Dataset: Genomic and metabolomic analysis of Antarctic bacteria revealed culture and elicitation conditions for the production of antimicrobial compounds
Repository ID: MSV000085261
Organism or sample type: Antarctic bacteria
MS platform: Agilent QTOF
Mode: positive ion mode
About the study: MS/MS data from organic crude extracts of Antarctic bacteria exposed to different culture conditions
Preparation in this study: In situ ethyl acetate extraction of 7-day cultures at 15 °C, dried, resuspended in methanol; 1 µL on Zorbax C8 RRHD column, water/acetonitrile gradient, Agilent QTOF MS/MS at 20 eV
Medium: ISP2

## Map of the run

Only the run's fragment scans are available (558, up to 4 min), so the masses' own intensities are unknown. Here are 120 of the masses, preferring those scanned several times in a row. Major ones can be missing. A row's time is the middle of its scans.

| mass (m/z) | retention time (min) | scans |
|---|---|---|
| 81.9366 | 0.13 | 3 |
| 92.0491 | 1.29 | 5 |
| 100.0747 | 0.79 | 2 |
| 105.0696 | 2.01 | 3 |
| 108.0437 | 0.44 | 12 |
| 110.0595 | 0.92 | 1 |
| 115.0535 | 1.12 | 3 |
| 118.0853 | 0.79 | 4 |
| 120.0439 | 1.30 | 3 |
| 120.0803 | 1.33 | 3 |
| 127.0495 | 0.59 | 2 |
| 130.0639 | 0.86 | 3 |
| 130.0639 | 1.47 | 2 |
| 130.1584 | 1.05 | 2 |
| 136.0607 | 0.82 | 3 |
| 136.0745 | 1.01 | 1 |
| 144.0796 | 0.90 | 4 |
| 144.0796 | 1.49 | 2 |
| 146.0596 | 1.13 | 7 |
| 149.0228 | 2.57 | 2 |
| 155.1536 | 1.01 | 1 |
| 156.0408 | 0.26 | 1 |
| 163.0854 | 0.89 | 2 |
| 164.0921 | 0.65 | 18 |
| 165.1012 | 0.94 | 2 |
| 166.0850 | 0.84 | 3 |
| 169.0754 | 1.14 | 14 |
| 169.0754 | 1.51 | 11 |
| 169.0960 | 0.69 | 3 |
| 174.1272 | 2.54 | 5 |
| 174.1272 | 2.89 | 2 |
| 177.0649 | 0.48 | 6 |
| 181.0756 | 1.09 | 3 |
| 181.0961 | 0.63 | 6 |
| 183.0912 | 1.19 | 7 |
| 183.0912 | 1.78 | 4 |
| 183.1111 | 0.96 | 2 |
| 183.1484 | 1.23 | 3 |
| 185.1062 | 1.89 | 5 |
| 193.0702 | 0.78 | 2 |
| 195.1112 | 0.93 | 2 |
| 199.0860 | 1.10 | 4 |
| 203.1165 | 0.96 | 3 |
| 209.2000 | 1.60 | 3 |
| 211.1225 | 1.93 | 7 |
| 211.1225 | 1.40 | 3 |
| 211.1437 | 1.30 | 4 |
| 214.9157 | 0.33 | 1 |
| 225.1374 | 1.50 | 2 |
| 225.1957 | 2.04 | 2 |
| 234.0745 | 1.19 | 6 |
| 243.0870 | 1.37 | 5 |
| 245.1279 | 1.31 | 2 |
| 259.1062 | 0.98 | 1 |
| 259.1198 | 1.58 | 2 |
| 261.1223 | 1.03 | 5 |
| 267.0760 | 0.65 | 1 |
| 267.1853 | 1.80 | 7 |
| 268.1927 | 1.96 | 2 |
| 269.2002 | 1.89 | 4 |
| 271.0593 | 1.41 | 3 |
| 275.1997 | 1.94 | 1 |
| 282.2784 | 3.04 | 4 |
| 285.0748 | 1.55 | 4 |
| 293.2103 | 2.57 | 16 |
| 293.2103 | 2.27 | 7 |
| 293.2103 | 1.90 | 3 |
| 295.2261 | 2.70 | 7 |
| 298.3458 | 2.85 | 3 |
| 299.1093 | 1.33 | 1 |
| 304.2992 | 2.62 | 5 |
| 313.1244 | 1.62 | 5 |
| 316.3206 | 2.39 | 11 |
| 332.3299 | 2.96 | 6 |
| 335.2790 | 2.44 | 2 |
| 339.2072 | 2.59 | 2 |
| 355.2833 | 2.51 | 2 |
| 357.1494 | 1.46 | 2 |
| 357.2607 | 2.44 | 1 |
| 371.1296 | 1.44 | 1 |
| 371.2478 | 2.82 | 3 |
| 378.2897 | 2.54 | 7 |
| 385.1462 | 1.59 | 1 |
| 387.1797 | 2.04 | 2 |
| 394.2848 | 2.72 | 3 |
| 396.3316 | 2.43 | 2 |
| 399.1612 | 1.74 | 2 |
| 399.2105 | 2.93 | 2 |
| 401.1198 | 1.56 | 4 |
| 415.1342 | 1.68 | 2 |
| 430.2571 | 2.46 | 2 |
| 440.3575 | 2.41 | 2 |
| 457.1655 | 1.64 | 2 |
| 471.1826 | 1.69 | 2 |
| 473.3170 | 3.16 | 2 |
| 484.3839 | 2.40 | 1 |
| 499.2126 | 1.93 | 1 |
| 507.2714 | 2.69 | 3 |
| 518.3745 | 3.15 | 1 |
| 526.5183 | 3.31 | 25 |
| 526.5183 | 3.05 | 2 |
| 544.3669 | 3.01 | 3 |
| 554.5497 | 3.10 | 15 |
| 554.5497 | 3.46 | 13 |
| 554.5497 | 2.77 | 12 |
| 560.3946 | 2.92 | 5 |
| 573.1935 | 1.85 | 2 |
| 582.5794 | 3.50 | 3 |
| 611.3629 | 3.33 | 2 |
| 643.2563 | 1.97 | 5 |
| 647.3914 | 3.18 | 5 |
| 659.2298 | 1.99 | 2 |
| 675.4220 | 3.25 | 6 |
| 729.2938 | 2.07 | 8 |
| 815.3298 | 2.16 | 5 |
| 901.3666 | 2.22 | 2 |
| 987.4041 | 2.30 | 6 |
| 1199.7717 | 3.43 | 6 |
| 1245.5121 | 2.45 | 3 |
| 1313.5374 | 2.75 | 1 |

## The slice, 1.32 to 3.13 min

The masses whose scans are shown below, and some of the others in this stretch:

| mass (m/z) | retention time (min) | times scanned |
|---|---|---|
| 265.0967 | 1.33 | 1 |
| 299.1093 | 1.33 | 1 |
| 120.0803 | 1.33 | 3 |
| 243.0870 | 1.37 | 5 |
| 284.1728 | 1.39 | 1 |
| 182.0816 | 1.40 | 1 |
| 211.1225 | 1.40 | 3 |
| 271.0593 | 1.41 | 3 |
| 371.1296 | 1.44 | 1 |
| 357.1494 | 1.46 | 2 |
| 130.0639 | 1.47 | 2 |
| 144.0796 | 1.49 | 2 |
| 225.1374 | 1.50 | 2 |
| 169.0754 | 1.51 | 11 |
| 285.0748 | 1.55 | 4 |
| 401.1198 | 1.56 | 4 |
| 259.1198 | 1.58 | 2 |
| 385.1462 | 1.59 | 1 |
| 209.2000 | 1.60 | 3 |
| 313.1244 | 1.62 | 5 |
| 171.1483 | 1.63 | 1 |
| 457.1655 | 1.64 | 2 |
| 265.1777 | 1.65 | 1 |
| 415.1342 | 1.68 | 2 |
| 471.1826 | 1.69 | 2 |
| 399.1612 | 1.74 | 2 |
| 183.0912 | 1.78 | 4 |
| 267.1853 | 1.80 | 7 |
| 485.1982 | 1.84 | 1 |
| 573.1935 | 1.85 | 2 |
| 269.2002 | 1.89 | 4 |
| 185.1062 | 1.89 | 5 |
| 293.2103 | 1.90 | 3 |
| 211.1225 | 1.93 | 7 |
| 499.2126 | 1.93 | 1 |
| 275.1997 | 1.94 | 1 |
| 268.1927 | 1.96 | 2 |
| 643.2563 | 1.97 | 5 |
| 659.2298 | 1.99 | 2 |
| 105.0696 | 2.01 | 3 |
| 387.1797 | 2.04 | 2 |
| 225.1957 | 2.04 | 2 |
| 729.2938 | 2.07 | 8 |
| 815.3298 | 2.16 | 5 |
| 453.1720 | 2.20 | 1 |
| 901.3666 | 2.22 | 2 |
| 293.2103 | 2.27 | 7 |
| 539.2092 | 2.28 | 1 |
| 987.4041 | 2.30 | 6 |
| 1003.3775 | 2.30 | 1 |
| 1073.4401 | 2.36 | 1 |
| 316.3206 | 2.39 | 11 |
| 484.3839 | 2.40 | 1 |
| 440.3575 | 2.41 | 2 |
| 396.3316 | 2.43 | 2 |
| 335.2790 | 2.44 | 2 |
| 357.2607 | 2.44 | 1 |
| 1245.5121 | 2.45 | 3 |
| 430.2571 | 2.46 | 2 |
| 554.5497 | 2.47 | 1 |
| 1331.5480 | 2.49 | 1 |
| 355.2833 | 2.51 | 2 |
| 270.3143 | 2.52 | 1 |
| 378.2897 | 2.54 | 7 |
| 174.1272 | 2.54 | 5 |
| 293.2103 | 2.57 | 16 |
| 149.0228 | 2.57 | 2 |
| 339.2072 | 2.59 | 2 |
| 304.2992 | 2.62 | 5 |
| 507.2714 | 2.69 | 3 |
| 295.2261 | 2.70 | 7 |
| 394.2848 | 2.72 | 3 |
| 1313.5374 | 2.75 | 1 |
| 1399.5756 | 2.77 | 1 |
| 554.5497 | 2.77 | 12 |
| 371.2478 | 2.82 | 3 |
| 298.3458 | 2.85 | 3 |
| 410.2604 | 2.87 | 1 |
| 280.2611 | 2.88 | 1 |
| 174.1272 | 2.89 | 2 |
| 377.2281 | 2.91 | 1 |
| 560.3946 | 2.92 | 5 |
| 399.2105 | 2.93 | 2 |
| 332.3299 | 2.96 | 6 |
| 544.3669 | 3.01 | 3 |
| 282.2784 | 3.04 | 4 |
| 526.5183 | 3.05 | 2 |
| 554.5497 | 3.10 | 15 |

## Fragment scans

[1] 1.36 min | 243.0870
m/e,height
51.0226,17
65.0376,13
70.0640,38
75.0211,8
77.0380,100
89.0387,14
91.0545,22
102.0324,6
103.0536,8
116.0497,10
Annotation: Assigned ions: 91.0545 C7H7+, 77.0380 C6H5+, 51.0226 C4H3+. Level 3: C12H10N4O2 | [M+H]+ | lumichrome or isomer | n1c2cc(C)c(C)cc2nc2[nH]c(=O)[nH]c(=O)c12. Compound class: Organoheterocyclic compounds / Pteridines and derivatives.

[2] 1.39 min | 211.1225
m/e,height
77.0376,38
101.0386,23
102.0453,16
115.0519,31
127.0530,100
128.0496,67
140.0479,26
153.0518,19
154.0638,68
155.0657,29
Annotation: Likely formula C14H14N2 ([M+H]+, ion C14H15N2+). Confidence 0.95.
Ranked candidates for C14H14N2 [M+H]+: 1-propyl-9H-pyrido[3,4-b]indole, CCCc1nccc2c1[nH]c1ccccc12 0.41; something else 0.59

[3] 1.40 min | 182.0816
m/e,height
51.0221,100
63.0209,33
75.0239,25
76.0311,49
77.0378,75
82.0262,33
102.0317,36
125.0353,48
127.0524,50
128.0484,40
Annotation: Best ion formula, uncertain: C9H12NO3+. Confidence 0.57.

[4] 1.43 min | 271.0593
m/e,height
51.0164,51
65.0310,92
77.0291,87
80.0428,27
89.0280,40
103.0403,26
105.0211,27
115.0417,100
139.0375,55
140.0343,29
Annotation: Composition C15H11O5+; not identified further. This scan alone may not settle the call. Some main peaks are unassigned, so the spectrum may be mixed.

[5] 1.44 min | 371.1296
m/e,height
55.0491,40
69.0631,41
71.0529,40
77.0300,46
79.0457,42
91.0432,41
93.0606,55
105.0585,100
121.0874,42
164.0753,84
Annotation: Best ion formula, uncertain: C16H20N4NaO5+. This ion alone may not settle the call.

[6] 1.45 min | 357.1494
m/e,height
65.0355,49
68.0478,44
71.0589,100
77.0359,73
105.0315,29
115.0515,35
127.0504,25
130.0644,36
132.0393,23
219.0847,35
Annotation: Small ions: 71.0589 C3H7N2+.

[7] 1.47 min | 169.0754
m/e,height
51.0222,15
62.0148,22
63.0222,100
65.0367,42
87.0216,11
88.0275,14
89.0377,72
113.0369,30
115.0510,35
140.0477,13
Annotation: Peaks explained: 113.0369 C9H5+, 89.0377 C7H5+, 63.0222 C5H3+. [M+H]+ of C11H8N2; best candidate, uncertain: Norharman, c1ccc2c(c1)[nH]c1cnccc12. Confidence 0.53.
Ranked candidates for C11H8N2 [M+H]+: Norharman, c1ccc2c(c1)[nH]c1cnccc12 0.53; C1=Cc2c[nH]c3cccc(c23)C=N1 0.04; something else 0.43

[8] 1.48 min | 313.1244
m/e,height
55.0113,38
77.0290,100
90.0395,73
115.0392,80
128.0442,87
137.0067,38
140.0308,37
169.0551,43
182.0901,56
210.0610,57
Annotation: Unknown.

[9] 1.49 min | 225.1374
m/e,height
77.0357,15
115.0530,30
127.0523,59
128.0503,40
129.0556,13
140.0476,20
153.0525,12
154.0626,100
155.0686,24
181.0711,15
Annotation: Assigned product ions: 128.0503 C9H6N+, 127.0523 C10H7+. Likely formula C15H16N2 ([M+H]+, ion C15H17N2+). Some main peaks are unassigned, so the spectrum may be mixed.

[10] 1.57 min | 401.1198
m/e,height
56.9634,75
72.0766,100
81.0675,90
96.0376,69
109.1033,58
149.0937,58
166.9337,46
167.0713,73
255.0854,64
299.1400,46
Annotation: No confident match or formula.

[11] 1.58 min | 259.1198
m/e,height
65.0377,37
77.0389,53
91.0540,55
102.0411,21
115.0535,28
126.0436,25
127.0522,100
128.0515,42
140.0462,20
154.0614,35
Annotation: Likely formula C18H14N2 ([M+H]+, ion C18H15N2+). This scan alone may not settle the call. Confidence 0.82.
Ranked candidates for C18H14N2 [M+H]+: 1-benzyl-9H-pyrido[3,4-b]indole, c1ccc(Cc2nccc3c2[nH]c2ccccc23)cc1 0.07; Marinoquinoline C, c1ccc(Cc2nc3ccccc3c3cc[nH]c23)cc1 0.03; something else 0.90

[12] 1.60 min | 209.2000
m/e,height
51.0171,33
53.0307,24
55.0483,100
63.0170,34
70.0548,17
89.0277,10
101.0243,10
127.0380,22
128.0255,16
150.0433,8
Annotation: Composition C13H25N2+; not identified further. This scan alone may not settle the call. Some main peaks are unassigned, so the spectrum may be mixed.

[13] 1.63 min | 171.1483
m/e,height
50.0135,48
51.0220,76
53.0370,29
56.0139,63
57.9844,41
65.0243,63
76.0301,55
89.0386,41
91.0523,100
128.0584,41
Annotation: Likely formula C9H18N2O ([M+H]+, ion C9H19N2O+). This scan alone may not settle the call. Confidence 0.86.

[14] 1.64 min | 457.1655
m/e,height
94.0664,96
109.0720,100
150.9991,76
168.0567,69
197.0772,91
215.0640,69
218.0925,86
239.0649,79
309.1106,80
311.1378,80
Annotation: Small ions: 94.0664 C6H8N+.

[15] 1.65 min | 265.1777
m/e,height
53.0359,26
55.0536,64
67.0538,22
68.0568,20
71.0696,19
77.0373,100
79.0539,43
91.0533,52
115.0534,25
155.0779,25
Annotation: Assigned product ions: 115.0534 C9H7+, 91.0533 C7H7+, 79.0539 C6H7+, 77.0373 C6H5+, 67.0538 C5H7+, 55.0536 C4H7+. Best ion formula, uncertain: C16H25O3+. Confidence 0.79.

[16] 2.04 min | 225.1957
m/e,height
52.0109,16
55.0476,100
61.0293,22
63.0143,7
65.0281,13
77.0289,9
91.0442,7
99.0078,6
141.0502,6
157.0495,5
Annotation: Composition C13H25N2O+; not identified further. This scan alone may not settle the call. Some main peaks are unassigned, so the spectrum may be mixed.

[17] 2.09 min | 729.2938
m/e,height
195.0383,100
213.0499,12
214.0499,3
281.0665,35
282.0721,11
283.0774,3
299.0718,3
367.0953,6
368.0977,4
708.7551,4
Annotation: Tentative formulas, best first: C38H46N2NaO11+ 0.08.

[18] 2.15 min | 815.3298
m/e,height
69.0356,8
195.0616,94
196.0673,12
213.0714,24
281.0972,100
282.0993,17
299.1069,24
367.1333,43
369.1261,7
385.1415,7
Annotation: Likely CC(O)CC(=O)OC(C)CC(=O)OC(C)CC(=O)OC(C)CC(=O)OC(C)CC(=O)OC(C)CC(=O)OC(C)CC(=O)OC(C)CC(=O)OC(C)CC(=O)O (C36H56O19, [M+Na]+). Confidence 0.74.
Ranked candidates for C36H56O19 [M+Na]+: CC(O)CC(=O)OC(C)CC(=O)OC(C)CC(=O)OC(C)CC(=O)OC(C)CC(=O)OC(C)CC(=O)OC(C)CC(=O)OC(C)CC(=O)OC(C)CC(=O)O 0.74; something else 0.26

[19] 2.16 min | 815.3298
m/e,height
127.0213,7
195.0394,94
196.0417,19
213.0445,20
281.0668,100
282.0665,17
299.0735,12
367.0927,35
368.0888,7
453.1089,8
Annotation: [M+Na]+ of C36H56O19; best candidate, uncertain: CC(O)CC(=O)OC(C)CC(=O)OC(C)CC(=O)OC(C)CC(=O)OC(C)CC(=O)OC(C)CC(=O)OC(C)CC(=O)OC(C)CC(=O)OC(C)CC(=O)O. This scan alone may not settle the call. Confidence 0.70.
Ranked candidates for C36H56O19 [M+Na]+: CC(O)CC(=O)OC(C)CC(=O)OC(C)CC(=O)OC(C)CC(=O)OC(C)CC(=O)OC(C)CC(=O)OC(C)CC(=O)OC(C)CC(=O)OC(C)CC(=O)O 0.70; something else 0.30

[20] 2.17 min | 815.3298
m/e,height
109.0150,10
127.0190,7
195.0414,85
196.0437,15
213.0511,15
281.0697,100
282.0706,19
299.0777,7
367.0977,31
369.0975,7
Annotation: Best ion formula, uncertain: C36H56NaO19+. This scan alone may not settle the call.

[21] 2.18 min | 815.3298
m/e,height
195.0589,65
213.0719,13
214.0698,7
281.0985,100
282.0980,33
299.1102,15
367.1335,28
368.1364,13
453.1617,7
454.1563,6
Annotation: Fragment formulas: 453.1617 C18H29O13+, 213.0719 C8H14NaO5+. Likely CC(O)CC(=O)OC(C)CC(=O)OC(C)CC(=O)OC(C)CC(=O)OC(C)CC(=O)OC(C)CC(=O)OC(C)CC(=O)OC(C)CC(=O)OC(C)CC(=O)O (C36H56O19, [M+Na]+). Confidence 0.73.
Ranked candidates for C36H56O19 [M+Na]+: CC(O)CC(=O)OC(C)CC(=O)OC(C)CC(=O)OC(C)CC(=O)OC(C)CC(=O)OC(C)CC(=O)OC(C)CC(=O)OC(C)CC(=O)OC(C)CC(=O)O 0.73; something else 0.27

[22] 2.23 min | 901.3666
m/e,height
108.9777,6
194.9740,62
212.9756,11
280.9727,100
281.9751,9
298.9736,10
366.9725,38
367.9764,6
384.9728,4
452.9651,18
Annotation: Likely CC(O)CC(=O)OC(C)CC(=O)OC(C)CC(=O)OC(C)CC(=O)OC(C)CC(=O)OC(C)CC(=O)OC(C)CC(=O)OC(C)CC(=O)OC(C)CC(=O)OC(C)CC(=O)O (C40H62O21, [M+Na]+). Confidence 0.72. Class: Carboxylic acids and derivatives. This scan alone may not settle the call.
Ranked candidates for C40H62O21 [M+Na]+: CC(O)CC(=O)OC(C)CC(=O)OC(C)CC(=O)OC(C)CC(=O)OC(C)CC(=O)OC(C)CC(=O)OC(C)CC(=O)OC(C)CC(=O)OC(C)CC(=O)OC(C)CC(=O)O 0.72; something else 0.28

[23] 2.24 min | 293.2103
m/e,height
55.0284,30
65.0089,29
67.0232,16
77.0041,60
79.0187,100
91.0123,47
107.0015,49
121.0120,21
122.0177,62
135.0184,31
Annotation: Composition C18H29O3+; not identified further. This scan alone may not settle the call. Some main peaks are unassigned, so the spectrum may be mixed.

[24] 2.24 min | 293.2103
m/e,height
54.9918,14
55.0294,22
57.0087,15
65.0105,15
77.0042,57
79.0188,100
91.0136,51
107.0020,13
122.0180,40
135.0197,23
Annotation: Composition C18H29O3+; not identified further. This scan alone may not settle the call. Some main peaks are unassigned, so the spectrum may be mixed.

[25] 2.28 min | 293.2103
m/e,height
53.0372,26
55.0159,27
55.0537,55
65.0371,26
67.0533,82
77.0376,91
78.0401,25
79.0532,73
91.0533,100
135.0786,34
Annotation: Likely formula C18H28O3 ([M+H]+, ion C18H29O3+). Confidence 0.82.

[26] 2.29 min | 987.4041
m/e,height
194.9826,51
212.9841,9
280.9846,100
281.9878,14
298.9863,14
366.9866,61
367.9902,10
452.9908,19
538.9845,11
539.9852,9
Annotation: Composition C44H68NaO23+; not identified further. This scan alone may not settle the call. Some main peaks are unassigned, so the spectrum may be mixed.

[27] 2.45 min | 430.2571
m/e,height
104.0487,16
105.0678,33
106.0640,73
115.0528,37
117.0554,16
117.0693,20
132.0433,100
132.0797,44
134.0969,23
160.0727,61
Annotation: Tentative formulas, best first: C25H36NO5+ 0.59.

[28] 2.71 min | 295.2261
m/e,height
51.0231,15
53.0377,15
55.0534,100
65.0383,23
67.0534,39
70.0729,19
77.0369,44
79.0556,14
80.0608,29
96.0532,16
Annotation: Likely formula C18H30O3 ([M+H]+, ion C18H31O3+). Confidence 0.83.

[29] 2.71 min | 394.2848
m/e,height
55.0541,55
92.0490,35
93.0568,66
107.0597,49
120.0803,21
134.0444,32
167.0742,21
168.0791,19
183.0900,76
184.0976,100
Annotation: Small ions: 55.0541 C4H7+.

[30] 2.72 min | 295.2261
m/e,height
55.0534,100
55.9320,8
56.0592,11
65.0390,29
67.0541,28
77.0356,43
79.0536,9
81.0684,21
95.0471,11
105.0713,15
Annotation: Best ion formula, uncertain: C18H31O3+. This scan alone may not settle the call. Confidence 0.78.

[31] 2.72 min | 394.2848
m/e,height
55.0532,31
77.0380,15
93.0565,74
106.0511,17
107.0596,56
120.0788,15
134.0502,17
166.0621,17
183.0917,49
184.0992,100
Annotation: Small ions: 55.0532 C4H7+.

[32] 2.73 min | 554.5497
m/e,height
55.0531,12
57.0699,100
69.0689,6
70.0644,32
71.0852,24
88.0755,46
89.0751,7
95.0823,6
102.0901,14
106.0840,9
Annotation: Assigned product ions: 71.0852 C5H11+, 57.0699 C4H9+, 55.0531 C4H7+. Best ion formula, uncertain: C35H72NO3+. Confidence 0.88.

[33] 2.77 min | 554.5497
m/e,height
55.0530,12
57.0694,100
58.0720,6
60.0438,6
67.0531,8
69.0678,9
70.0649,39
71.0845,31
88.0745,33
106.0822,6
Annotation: Assigned ions: 71.0845 C5H11+, 67.0531 C5H7+, 57.0694 C4H9+, 55.0530 C4H7+. Best ion formula, uncertain: C35H72NO3+. Confidence 0.88.

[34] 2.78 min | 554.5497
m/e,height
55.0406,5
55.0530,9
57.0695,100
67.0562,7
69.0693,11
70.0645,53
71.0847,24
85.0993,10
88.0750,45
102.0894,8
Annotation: Best ion formula, uncertain: C35H72NO3+. Confidence 0.88.

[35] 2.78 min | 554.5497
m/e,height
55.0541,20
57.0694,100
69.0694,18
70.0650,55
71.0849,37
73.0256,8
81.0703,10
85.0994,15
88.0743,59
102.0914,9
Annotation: Best ion formula, uncertain: C35H72NO3+. Confidence 0.88.

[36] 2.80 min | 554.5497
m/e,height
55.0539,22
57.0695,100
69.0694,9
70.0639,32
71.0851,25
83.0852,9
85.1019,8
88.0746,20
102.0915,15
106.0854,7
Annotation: Assigned ions: 83.0852 C6H11+, 71.0851 C5H11+, 57.0695 C4H9+, 55.0539 C4H7+. Best ion formula, uncertain: C35H72NO3+. Confidence 0.88.

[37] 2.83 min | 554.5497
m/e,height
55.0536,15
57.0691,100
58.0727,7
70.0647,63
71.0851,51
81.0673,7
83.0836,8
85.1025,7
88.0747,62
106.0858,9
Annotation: Fragments: 85.1025 C6H13+, 71.0851 C5H11+, 57.0691 C4H9+, 55.0536 C4H7+. Best ion formula, uncertain: C35H72NO3+. Confidence 0.88.

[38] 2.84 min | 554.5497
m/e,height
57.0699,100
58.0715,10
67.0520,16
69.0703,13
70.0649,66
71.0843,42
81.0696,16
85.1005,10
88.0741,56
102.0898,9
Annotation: Best ion formula, uncertain: C35H72NO3+. Confidence 0.88.

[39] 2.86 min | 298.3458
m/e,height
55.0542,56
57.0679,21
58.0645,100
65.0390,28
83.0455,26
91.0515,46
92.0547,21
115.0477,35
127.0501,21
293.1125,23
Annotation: Composition C20H44N+; not identified further. Some main peaks are unassigned, so the spectrum may be mixed.

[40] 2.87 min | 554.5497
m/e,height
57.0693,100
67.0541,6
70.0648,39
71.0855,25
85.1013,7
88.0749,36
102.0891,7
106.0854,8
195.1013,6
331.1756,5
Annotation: Best ion formula, uncertain: C35H72NO3+. Confidence 0.88.

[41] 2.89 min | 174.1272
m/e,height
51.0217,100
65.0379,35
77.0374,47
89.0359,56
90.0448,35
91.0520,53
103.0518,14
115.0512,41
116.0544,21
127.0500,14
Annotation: Composition C12H16N+; not identified further. This scan alone may not settle the call. Some main peaks are unassigned, so the spectrum may be mixed.

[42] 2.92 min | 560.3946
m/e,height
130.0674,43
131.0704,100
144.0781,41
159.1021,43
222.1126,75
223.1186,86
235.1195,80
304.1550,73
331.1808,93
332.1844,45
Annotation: No confident match or formula.

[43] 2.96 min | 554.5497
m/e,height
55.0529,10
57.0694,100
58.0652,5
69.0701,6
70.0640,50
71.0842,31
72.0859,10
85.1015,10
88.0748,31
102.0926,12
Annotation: Assigned product ions: 85.1015 C6H13+, 71.0842 C5H11+, 57.0694 C4H9+, 55.0529 C4H7+. Best ion formula, uncertain: C35H72NO3+. Confidence 0.88.

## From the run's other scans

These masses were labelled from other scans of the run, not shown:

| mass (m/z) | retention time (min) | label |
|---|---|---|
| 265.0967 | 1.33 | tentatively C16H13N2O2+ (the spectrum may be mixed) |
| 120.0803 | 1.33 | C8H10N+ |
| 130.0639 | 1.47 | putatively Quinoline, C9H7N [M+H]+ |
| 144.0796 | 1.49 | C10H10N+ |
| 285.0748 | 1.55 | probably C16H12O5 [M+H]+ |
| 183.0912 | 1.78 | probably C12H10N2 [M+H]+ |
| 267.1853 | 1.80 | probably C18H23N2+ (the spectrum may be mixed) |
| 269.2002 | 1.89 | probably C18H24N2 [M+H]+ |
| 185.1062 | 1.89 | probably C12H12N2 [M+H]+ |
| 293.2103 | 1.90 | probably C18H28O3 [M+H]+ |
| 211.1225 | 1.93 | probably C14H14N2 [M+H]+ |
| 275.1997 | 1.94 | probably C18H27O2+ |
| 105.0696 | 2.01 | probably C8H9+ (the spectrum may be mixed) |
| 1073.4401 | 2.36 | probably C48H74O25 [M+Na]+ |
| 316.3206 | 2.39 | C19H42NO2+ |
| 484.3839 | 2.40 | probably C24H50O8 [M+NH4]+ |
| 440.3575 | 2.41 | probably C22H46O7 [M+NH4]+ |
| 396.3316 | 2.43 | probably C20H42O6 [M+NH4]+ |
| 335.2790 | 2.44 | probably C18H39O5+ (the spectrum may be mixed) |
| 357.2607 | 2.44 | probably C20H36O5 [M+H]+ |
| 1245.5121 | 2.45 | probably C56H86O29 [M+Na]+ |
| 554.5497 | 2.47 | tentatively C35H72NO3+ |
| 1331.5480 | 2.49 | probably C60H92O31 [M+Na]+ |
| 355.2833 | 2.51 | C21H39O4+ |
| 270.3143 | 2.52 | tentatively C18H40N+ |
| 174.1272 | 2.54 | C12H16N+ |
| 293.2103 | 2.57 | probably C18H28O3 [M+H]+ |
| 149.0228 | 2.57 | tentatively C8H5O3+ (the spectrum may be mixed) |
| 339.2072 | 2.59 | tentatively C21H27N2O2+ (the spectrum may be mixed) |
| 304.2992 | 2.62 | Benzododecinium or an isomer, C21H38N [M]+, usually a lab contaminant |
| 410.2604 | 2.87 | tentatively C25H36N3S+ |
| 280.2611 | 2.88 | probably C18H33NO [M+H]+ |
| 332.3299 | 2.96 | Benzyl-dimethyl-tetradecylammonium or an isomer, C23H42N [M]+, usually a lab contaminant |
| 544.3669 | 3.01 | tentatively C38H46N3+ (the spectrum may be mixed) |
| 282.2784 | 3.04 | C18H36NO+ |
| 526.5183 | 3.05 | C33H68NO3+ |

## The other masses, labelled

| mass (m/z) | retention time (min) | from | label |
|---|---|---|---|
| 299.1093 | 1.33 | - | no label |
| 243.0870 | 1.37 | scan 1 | tentatively lumichrome or an isomer, C12H10N4O2 [M+H]+ |
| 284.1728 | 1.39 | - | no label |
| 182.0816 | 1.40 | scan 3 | tentatively C9H12NO3+ |
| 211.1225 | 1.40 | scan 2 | probably C14H14N2 [M+H]+ |
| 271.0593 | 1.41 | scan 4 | probably C15H11O5+ (the spectrum may be mixed) |
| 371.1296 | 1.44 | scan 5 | tentatively C16H20N4NaO5+ |
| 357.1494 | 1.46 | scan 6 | no label |
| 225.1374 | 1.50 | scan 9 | probably C15H16N2 [M+H]+ (the spectrum may be mixed) |
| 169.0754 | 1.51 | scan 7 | tentatively Norharman, C11H8N2 [M+H]+ |
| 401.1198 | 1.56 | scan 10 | no label |
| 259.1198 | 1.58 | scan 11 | probably C18H14N2 [M+H]+ |
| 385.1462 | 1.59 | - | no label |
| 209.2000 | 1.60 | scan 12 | probably C13H25N2+ (the spectrum may be mixed) |
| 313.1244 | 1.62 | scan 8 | no label |
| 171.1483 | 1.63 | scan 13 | probably C9H18N2O [M+H]+ |
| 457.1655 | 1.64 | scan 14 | no label |
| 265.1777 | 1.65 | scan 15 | tentatively C16H25O3+ |
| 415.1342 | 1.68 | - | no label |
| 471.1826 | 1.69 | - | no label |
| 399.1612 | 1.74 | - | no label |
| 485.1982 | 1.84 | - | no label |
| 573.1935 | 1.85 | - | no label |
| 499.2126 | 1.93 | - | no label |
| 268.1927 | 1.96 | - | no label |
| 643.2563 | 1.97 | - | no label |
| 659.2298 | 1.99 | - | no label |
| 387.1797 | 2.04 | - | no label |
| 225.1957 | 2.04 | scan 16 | probably C13H25N2O+ (the spectrum may be mixed) |
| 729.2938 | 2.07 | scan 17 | no label |
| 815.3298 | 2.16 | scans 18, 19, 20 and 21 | likely CC(O)CC(=O)OC(C)CC(=O)OC(C)CC(=O)OC(C)CC(=O)OC(C)CC(=O)OC(C)CC(=O)OC(C)CC(=O)OC(C)CC(=O)OC(C)CC(=O)O, C36H56O19 [M+Na]+, usually a lab contaminant |
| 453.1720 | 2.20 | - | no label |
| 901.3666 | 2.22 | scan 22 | likely CC(O)CC(=O)OC(C)CC(=O)OC(C)CC(=O)OC(C)CC(=O)OC(C)CC(=O)OC(C)CC(=O)OC(C)CC(=O)OC(C)CC(=O)OC(C)CC(=O)OC(C)CC(=O)O, C40H62O21 [M+Na]+ |
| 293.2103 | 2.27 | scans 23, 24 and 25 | probably C18H28O3 [M+H]+ |
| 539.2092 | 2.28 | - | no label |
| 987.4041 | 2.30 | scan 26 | probably C44H68NaO23+ (the spectrum may be mixed) |
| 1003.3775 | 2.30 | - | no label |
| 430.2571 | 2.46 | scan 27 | no label |
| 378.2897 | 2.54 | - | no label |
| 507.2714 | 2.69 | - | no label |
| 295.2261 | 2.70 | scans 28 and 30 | probably C18H30O3 [M+H]+ |
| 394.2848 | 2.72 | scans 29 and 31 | no label |
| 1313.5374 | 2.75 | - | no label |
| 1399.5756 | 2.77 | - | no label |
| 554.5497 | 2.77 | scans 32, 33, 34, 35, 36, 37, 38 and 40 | tentatively C35H72NO3+ |
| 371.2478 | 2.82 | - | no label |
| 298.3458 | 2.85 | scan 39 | probably C20H44N+ (the spectrum may be mixed) |
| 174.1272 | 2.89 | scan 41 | probably C12H16N+ (the spectrum may be mixed) |
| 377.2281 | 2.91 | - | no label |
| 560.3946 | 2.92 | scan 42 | no label |
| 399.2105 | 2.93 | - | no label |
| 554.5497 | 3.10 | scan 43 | tentatively C35H72NO3+ |